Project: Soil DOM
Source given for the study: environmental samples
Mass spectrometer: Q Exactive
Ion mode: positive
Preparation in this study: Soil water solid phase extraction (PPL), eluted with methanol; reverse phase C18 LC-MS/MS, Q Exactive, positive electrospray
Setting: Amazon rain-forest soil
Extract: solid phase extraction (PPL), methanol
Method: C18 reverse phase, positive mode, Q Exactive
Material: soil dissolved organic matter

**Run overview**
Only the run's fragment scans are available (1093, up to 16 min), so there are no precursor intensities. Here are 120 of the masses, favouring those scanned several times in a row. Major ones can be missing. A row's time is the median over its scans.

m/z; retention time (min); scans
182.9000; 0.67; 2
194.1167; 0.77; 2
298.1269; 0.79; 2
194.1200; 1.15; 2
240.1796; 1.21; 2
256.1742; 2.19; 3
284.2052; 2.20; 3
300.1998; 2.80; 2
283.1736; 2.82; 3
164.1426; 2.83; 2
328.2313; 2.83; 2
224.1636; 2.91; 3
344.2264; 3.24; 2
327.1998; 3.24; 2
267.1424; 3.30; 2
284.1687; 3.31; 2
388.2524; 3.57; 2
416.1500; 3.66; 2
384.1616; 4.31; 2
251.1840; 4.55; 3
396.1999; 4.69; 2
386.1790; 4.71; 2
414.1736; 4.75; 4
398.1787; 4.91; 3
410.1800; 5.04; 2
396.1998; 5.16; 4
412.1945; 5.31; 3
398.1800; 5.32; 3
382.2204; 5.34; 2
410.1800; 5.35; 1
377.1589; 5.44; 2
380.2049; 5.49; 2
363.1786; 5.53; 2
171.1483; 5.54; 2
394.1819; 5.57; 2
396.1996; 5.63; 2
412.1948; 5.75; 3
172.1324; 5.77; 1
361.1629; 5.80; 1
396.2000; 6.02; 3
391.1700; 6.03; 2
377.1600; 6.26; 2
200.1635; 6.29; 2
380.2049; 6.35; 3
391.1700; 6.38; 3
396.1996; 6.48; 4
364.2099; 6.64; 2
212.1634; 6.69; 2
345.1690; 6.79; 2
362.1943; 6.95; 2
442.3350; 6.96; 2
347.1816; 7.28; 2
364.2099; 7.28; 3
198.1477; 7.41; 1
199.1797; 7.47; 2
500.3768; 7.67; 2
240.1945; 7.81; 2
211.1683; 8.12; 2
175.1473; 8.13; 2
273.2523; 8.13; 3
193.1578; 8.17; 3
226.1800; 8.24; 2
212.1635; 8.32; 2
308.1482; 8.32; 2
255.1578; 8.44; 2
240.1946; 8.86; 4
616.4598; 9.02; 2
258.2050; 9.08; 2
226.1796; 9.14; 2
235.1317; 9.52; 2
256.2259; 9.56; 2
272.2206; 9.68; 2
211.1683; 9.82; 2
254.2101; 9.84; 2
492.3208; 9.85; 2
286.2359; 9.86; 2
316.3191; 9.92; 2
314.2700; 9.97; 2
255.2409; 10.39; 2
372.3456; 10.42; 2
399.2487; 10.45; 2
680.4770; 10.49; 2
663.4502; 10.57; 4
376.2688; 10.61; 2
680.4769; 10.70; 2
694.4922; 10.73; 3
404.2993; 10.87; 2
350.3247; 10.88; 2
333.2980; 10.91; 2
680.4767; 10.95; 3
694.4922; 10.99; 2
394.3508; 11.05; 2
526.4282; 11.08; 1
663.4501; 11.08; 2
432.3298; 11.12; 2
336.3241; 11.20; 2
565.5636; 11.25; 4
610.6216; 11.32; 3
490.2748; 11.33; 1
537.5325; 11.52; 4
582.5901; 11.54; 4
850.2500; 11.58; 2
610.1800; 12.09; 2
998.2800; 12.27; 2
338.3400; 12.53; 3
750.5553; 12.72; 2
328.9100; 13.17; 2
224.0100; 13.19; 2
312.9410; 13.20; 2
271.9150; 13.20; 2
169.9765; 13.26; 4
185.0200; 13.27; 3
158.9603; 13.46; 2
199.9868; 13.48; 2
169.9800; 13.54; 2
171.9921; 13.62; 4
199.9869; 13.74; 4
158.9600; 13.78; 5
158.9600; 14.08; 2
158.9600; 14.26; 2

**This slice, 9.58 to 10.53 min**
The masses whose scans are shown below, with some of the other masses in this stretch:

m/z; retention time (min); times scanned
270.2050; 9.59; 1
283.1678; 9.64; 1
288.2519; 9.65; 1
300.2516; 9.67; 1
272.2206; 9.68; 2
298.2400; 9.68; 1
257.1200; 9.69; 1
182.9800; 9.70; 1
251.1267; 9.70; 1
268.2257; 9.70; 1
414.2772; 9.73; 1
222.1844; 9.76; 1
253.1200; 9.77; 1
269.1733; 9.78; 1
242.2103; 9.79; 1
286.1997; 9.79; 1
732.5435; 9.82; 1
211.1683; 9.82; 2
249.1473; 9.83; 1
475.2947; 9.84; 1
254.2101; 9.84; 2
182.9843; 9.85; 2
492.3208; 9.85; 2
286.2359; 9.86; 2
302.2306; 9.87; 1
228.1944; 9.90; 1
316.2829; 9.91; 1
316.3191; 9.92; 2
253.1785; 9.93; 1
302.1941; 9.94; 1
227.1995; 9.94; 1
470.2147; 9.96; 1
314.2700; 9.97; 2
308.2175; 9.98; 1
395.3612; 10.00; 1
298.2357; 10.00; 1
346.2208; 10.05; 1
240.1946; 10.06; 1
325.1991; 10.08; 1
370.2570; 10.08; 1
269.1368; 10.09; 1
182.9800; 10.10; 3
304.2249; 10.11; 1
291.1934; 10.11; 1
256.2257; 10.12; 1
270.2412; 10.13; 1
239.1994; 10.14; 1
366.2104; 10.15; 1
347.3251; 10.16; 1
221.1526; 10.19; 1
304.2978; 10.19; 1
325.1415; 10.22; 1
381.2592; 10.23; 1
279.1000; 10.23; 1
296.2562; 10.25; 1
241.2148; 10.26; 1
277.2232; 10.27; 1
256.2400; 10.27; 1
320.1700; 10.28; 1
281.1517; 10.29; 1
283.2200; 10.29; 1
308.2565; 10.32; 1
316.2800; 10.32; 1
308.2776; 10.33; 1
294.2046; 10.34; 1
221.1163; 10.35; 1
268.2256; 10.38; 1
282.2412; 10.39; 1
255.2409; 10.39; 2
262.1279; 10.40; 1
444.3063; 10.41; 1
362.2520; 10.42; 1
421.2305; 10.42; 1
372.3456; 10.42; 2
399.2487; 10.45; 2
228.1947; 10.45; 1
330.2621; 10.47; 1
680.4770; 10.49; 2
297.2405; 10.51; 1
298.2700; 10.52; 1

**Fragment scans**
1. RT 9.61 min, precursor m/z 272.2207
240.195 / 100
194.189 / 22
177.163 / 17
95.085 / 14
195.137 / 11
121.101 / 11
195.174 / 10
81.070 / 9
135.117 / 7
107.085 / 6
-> Likely formula C15H29NO3 ([M+H]+, ion C15H30NO3+). Confidence 0.99.

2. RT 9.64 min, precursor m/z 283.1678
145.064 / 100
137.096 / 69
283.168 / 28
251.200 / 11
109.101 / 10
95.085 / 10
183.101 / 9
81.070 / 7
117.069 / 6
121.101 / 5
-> Fragments: 145.064 C10H9O+, 137.096 C9H13O+, 109.101 C8H13+. The ion is C19H23O2+. Confidence 1.00.

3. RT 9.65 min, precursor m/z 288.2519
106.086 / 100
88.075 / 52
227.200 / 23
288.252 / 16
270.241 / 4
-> Lauryl diethanolamide, CCCCCCCCCCCC(=O)N(CCO)CCO or a close isomer (C16H33NO3, [M+H]+). Confidence 0.99.
Chance of each structure for C16H33NO3 [M+H]+:
- 0.16 Lauryl diethanolamide, CCCCCCCCCCCC(=O)N(CCO)CCO
- 0.84 something else

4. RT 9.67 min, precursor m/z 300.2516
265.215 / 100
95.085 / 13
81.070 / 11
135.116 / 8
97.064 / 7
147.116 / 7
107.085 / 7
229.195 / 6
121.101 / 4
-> Likely formula C17H30O3 ([M+NH4]+, ion C17H34NO3+). Confidence 0.96.

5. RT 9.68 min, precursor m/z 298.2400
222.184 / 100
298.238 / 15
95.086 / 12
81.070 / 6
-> Low-mass fragments fit 95.086 C7H11+, 81.070 C6H9+. No formula scored well. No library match.

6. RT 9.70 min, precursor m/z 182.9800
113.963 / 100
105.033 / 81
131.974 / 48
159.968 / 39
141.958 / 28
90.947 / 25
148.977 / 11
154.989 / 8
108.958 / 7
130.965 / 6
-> Likely inorganic or metal-containing ion. Confidence 0.80.

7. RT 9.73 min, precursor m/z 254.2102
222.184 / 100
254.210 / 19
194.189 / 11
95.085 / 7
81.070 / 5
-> The ion is C15H28NO2+. Confidence 0.99.

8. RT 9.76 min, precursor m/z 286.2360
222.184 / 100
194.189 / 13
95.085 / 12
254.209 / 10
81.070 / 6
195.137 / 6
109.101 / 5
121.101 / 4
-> Likely formula C16H31NO3 ([M+H]+, ion C16H32NO3+). Confidence 0.86.

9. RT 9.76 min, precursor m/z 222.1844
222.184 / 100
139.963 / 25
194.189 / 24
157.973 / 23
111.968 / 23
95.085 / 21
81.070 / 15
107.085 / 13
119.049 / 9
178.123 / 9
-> Precursor loses CO to 194.189. The ion is C14H24NO+. Another ion of the same compound would help confirm this. Confidence 0.91.

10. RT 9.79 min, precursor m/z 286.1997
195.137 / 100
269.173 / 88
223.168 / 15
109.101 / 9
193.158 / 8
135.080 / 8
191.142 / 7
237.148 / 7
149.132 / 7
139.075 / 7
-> The ion is C15H28NO4+. Confidence 1.00.

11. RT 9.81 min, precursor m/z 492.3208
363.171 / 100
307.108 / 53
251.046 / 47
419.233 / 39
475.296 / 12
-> Assigned product ions: 475.296 C28H44O4P+, 419.233 C24H36O4P+, 363.171 C20H28O4P+, 307.108 C16H20O4P+, 251.046 C12H12O4P+. Tentatively bis(2,4-ditert-butylphenyl) hydrogen phosphate, CC(C)(C)c1ccc(OP(=O)(O)Oc2ccc(C(C)(C)C)cc2C(C)(C)C)c(C(C)(C)C)c1 (C28H43O4P, [M+NH4]+). Confidence 0.64.
Chance of each structure for C28H43O4P [M+NH4]+:
- 0.64 bis(2,4-ditert-butylphenyl) hydrogen phosphate, CC(C)(C)c1ccc(OP(=O)(O)Oc2ccc(C(C)(C)C)cc2C(C)(C)C)c(C(C)(C)C)c1
- 0.04 bis(2,6-ditert-butylphenyl) hydrogen phosphate, CC(C)(C)c1cccc(C(C)(C)C)c1OP(=O)(O)Oc1c(C(C)(C)C)cccc1C(C)(C)C
- 0.03 bis(3,5-ditert-butylphenyl) hydrogen phosphate, CC(C)(C)c1cc(OP(=O)(O)Oc2cc(C(C)(C)C)cc(C(C)(C)C)c2)cc(C(C)(C)C)c1
- 0.29 something else

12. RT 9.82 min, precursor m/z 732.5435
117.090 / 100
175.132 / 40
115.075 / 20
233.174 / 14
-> Likely PPG (12), CC(O)COC(C)COC(C)COC(C)COC(C)COC(C)COC(C)COC(C)COC(C)COC(C)COC(C)COC(C)CO (C36H74O13, [M+NH4]+). Confidence 0.89.
Chance of each structure for C36H74O13 [M+NH4]+:
- 0.89 PPG (12), CC(O)COC(C)COC(C)COC(C)COC(C)COC(C)COC(C)COC(C)COC(C)COC(C)COC(C)COC(C)CO
- 0.11 something else

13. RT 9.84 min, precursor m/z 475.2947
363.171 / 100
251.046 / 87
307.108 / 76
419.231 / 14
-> Comes out with scan 11, and together they fit one molecule, C28H43O4P, as [M+NH4]+ there and [M+H]+ here. Assigned product ions: 419.231 C24H36O4P+, 363.171 C20H28O4P+, 307.108 C16H20O4P+, 251.046 C12H12O4P+. Tentatively bis(2,4-ditert-butylphenyl) hydrogen phosphate, CC(C)(C)c1ccc(OP(=O)(O)Oc2ccc(C(C)(C)C)cc2C(C)(C)C)c(C(C)(C)C)c1 (C28H43O4P, [M+H]+). Confidence 0.59.
Chance of each structure for C28H43O4P [M+H]+:
- 0.59 bis(2,4-ditert-butylphenyl) hydrogen phosphate, CC(C)(C)c1ccc(OP(=O)(O)Oc2ccc(C(C)(C)C)cc2C(C)(C)C)c(C(C)(C)C)c1
- 0.41 something else

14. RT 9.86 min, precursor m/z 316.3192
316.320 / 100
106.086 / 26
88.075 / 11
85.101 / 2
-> The ion is C19H42NO2+. Confidence 1.00.

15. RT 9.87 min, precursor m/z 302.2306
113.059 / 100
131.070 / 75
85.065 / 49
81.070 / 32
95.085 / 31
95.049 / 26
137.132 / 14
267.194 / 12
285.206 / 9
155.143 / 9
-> Assigned product ions: 131.070 C6H11O3+, 113.059 C6H9O2+, 95.085 C7H11+, 95.049 C6H7O+, 85.065 C5H9O+, 81.070 C6H9+. The ion is C16H32NO4+. Confidence 1.00.

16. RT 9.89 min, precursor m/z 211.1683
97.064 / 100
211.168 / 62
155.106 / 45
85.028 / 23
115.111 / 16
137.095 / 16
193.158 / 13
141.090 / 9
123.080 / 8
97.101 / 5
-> Assigned ions: 193.158 C13H21O+, 155.106 C9H15O2+, 137.095 C9H13O+, 115.111 C7H15O+, 97.064 C6H9O+, 85.028 C4H5O2+. The ion is C13H23O2+. Confidence 1.00.

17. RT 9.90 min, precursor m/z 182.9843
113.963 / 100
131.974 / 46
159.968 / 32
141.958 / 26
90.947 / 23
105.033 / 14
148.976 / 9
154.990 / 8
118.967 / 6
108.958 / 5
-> Reads as iron adduct ion (FeC5H7N2O2+). Confidence 0.91.

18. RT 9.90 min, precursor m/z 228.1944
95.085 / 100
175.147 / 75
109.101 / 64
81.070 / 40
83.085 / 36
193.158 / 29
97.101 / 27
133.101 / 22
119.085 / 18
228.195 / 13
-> The ion is C13H26NO2+. Confidence 1.00.

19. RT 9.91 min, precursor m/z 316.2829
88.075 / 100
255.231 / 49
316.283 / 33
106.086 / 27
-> Assigned product ions: 255.231 C16H31O2+, 106.086 C4H12NO2+, 88.075 C4H10NO+. [M+H]+ of C18H37NO3; probably N,N-bis(2-hydroxyethyl)tetradecanamide, CCCCCCCCCCCCCC(=O)N(CCO)CCO or a near isomer. Confidence 0.72.

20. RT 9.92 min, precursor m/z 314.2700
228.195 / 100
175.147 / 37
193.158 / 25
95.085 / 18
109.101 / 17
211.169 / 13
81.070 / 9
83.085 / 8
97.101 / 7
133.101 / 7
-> Low-mass fragments fit 109.101 C8H13+, 97.101 C7H13+, 95.085 C7H11+, 83.085 C6H11+, 81.070 C6H9+. No formula scored well. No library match.

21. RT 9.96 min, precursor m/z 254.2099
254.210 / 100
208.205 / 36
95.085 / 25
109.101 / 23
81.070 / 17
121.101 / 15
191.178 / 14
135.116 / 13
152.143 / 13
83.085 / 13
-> The ion is C15H28NO2+. Confidence 0.99.

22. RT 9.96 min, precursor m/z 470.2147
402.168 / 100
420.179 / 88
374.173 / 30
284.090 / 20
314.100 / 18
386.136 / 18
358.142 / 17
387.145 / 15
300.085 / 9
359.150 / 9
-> Likely formula C26H31NO7 ([M+H]+, ion C26H32NO7+). Confidence 0.96.

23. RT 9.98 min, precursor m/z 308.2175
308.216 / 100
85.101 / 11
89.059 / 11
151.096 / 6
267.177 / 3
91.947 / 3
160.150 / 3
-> Low-mass fragments fit 151.096 C6H15O4+, 89.059 C4H9O2+, 85.101 C6H13+. No formula scored well. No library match.

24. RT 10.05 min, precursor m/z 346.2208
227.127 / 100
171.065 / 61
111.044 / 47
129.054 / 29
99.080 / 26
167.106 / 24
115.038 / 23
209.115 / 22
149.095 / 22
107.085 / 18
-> Fragments: 227.127 C12H19O4+, 171.065 C8H11O4+, 129.054 C6H9O3+, 111.044 C6H7O2+. Likely formula C17H28O6 ([M+NH4]+, ion C17H32NO6+). Confidence 0.97.

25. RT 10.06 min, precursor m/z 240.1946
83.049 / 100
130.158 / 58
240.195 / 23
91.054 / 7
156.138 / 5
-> Assigned ions: 130.158 C8H20N+, 83.049 C5H7O+. The ion is C14H26NO2+. Confidence 0.99.
Chance of each structure for C14H25NO2 [M+H]+:
- 0.43 [5-[(octylamino)methyl]furan-2-yl]methanol, CCCCCCCCNCc1ccc(CO)o1
- 0.10 [5-[(dibutylamino)methyl]furan-2-yl]methanol, CCCCN(CCCC)Cc1ccc(CO)o1
- 0.47 something else

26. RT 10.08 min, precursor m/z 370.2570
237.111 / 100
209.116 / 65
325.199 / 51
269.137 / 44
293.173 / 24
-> Precursor loses C2H7N to 325.199. Tentative composition C20H36NO5+. Confidence 0.60.

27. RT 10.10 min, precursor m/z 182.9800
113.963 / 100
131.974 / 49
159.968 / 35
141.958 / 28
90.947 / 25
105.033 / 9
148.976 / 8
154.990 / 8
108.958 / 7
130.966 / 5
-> Likely inorganic or metal-containing ion. Confidence 0.80.

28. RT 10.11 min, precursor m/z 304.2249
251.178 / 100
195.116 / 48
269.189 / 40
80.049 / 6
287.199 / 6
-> The ion is C19H30NO2+. Confidence 0.99.

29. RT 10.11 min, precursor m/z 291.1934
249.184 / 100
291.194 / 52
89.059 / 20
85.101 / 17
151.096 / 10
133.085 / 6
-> Precursor loses C2H2O to 249.184. Peaks explained: 249.184 C16H25O2+, 85.101 C6H13+. Likely formula C18H26O3 ([M+H]+, ion C18H27O3+). Confidence 0.83.

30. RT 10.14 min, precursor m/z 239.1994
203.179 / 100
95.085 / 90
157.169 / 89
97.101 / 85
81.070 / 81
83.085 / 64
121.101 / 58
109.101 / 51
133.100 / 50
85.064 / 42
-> Precursor loses 2 H2O to 203.179. Likely formula C15H26O2 ([M+H]+, ion C15H27O2+). Confidence 0.77.

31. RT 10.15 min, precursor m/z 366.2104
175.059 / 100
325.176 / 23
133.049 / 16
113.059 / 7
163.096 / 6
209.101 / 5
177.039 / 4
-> The ion is C16H32NO8+. Confidence 0.93.

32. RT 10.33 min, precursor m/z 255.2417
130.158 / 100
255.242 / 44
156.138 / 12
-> Likely formula C15H30N2O ([M+H]+, ion C15H31N2O+). Confidence 0.99. Likely class: Organic carbonic acids and derivatives.
Chance of each structure for C15H30N2O [M+H]+:
- 0.25 1,1-dibutyl-3-cyclohexylurea, CCCCN(CCCC)C(=O)NC1CCCCC1
- 0.17 3-cyclohexyl-1,1-bis(2-methylpropyl)urea, CC(C)CN(CC(C)C)C(=O)NC1CCCCC1
- 0.58 something else

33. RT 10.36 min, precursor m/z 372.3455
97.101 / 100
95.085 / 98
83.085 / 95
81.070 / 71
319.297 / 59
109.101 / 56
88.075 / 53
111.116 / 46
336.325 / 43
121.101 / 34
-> Fragment formulas: 97.101 C7H13+, 95.085 C7H11+, 83.085 C6H11+, 81.070 C6H9+. The ion is C22H46NO3+. Confidence 1.00.

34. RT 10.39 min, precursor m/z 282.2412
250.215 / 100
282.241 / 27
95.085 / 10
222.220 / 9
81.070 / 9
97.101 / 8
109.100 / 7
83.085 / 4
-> Assigned ions: 250.215 C16H28NO+, 222.220 C15H28N+, 95.085 C7H11+, 81.070 C6H9+. The ion is C17H32NO2+. Confidence 1.00.

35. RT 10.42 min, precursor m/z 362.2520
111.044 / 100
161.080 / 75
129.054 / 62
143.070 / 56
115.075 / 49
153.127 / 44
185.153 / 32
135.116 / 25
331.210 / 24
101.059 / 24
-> The ion is C18H36NO6+. Confidence 1.00.

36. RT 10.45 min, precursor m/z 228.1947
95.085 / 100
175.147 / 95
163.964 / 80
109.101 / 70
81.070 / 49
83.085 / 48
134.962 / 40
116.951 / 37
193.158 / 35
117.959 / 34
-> Assigned product ions: 175.147 C13H19+, 109.101 C8H13+, 95.085 C7H11+, 81.070 C6H9+. The ion is C13H26NO2+. Confidence 0.99.

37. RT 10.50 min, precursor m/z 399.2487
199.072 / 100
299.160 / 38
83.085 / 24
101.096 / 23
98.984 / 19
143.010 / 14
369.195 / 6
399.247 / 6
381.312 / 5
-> Neutral formula C18H39O7P ([M+H]+); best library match Tri(butoxyethyl)phosphate, SMILES CCCCOCCOP(=O)(OCCOCCCC)OCCOCCCC.

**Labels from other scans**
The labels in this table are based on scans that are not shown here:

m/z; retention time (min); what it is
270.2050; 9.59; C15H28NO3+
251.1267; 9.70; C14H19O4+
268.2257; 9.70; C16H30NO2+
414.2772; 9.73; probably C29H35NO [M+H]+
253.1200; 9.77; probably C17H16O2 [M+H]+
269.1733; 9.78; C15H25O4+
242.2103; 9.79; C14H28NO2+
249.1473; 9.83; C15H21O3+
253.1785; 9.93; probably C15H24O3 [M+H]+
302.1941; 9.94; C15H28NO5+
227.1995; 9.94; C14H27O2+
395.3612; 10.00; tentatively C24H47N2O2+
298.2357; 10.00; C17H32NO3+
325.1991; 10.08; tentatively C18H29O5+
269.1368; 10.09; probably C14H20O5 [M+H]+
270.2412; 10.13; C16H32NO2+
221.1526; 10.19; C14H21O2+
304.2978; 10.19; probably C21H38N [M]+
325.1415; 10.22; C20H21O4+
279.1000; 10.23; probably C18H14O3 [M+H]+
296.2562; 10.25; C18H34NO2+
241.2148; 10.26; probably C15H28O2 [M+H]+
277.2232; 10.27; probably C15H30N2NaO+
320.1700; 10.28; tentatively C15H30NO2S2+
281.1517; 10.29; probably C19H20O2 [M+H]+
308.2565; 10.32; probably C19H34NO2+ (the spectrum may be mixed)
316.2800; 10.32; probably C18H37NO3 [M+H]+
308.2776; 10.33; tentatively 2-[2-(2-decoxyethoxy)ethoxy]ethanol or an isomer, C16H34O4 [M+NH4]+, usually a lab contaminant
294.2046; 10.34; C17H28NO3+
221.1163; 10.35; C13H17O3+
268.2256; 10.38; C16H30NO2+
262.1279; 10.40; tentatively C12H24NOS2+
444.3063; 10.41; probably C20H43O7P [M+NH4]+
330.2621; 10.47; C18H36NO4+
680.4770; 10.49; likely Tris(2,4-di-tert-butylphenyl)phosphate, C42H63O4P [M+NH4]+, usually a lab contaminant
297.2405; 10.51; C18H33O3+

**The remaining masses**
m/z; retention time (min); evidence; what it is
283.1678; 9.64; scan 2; C19H23O2+
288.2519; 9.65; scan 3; Lauryl diethanolamide or an isomer, C16H33NO3 [M+H]+, usually a lab contaminant
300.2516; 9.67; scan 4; probably C17H30O3 [M+NH4]+
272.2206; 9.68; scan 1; probably C15H29NO3 [M+H]+
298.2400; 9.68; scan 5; unassigned
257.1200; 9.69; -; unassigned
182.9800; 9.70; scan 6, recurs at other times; probably an inorganic or metal-containing ion (perhaps background, or a peak's tail)
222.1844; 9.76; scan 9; probably C14H24NO+
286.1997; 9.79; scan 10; C15H28NO4+
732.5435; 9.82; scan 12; likely PPG (12), C36H74O13 [M+NH4]+, usually a lab contaminant
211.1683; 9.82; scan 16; C13H23O2+
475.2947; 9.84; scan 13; tentatively bis(2,4-ditert-butylphenyl) hydrogen phosphate, C28H43O4P [M+H]+, usually a lab contaminant
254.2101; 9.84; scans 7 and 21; C15H28NO2+
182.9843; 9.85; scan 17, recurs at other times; probably an iron adduct ion (perhaps background, or a peak's tail)
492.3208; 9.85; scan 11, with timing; probably [M+NH4]+ of the molecule that gives 475.2947 (C28H43O4P), usually a lab contaminant
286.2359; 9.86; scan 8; probably C16H31NO3 [M+H]+
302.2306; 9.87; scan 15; C16H32NO4+
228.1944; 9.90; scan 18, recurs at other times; C13H26NO2+ (perhaps background, or a peak's tail)
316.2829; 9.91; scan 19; likely N,N-bis(2-hydroxyethyl)tetradecanamide or an isomer, C18H37NO3 [M+H]+, usually a lab contaminant
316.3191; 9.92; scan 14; C19H42NO2+
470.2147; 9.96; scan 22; probably C26H31NO7 [M+H]+
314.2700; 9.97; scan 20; unassigned
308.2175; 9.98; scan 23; unassigned
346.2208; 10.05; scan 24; probably C17H28O6 [M+NH4]+
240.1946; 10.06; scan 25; C14H26NO2+
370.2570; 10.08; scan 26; tentatively C20H36NO5+
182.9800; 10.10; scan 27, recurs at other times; probably an inorganic or metal-containing ion (perhaps background, or a peak's tail)
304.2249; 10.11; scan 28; C19H30NO2+
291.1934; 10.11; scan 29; probably C18H26O3 [M+H]+
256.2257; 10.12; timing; probably [M+NH4]+ of the molecule that gives 239.1994 (C15H26O2)
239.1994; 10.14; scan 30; probably C15H26O2 [M+H]+
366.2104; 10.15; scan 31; C16H32NO8+
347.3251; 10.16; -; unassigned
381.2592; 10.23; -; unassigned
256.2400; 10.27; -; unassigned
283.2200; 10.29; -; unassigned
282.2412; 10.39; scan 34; C17H32NO2+
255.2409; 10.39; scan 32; probably C15H30N2O [M+H]+
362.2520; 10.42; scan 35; C18H36NO6+
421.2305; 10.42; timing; probably [M+Na]+ of the molecule that gives 399.2487 (putatively Tri(butoxyethyl)phosphate), usually a lab contaminant
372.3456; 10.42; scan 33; C22H46NO3+
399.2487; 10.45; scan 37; putatively Tri(butoxyethyl)phosphate, C18H39O7P [M+H]+, usually a lab contaminant
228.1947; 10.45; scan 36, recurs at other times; C13H26NO2+ (perhaps background, or a peak's tail)
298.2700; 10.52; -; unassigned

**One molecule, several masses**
- At 9.84 min, 2 masses probably come from one molecule, tentatively bis(2,4-ditert-butylphenyl) hydrogen phosphate (C28H43O4P), usually a lab contaminant: 475.2947 [M+H]+ and 492.3208 [M+NH4]+.
- At 10.14 min, 2 masses probably come from one molecule, C15H26O2: 239.1994 [M+H]+ and 256.2257 [M+NH4]+.
- At 10.45 min, 2 masses probably come from one molecule, putatively Tri(butoxyethyl)phosphate (C18H39O7P), usually a lab contaminant: 399.2487 [M+H]+ and 421.2305 [M+Na]+.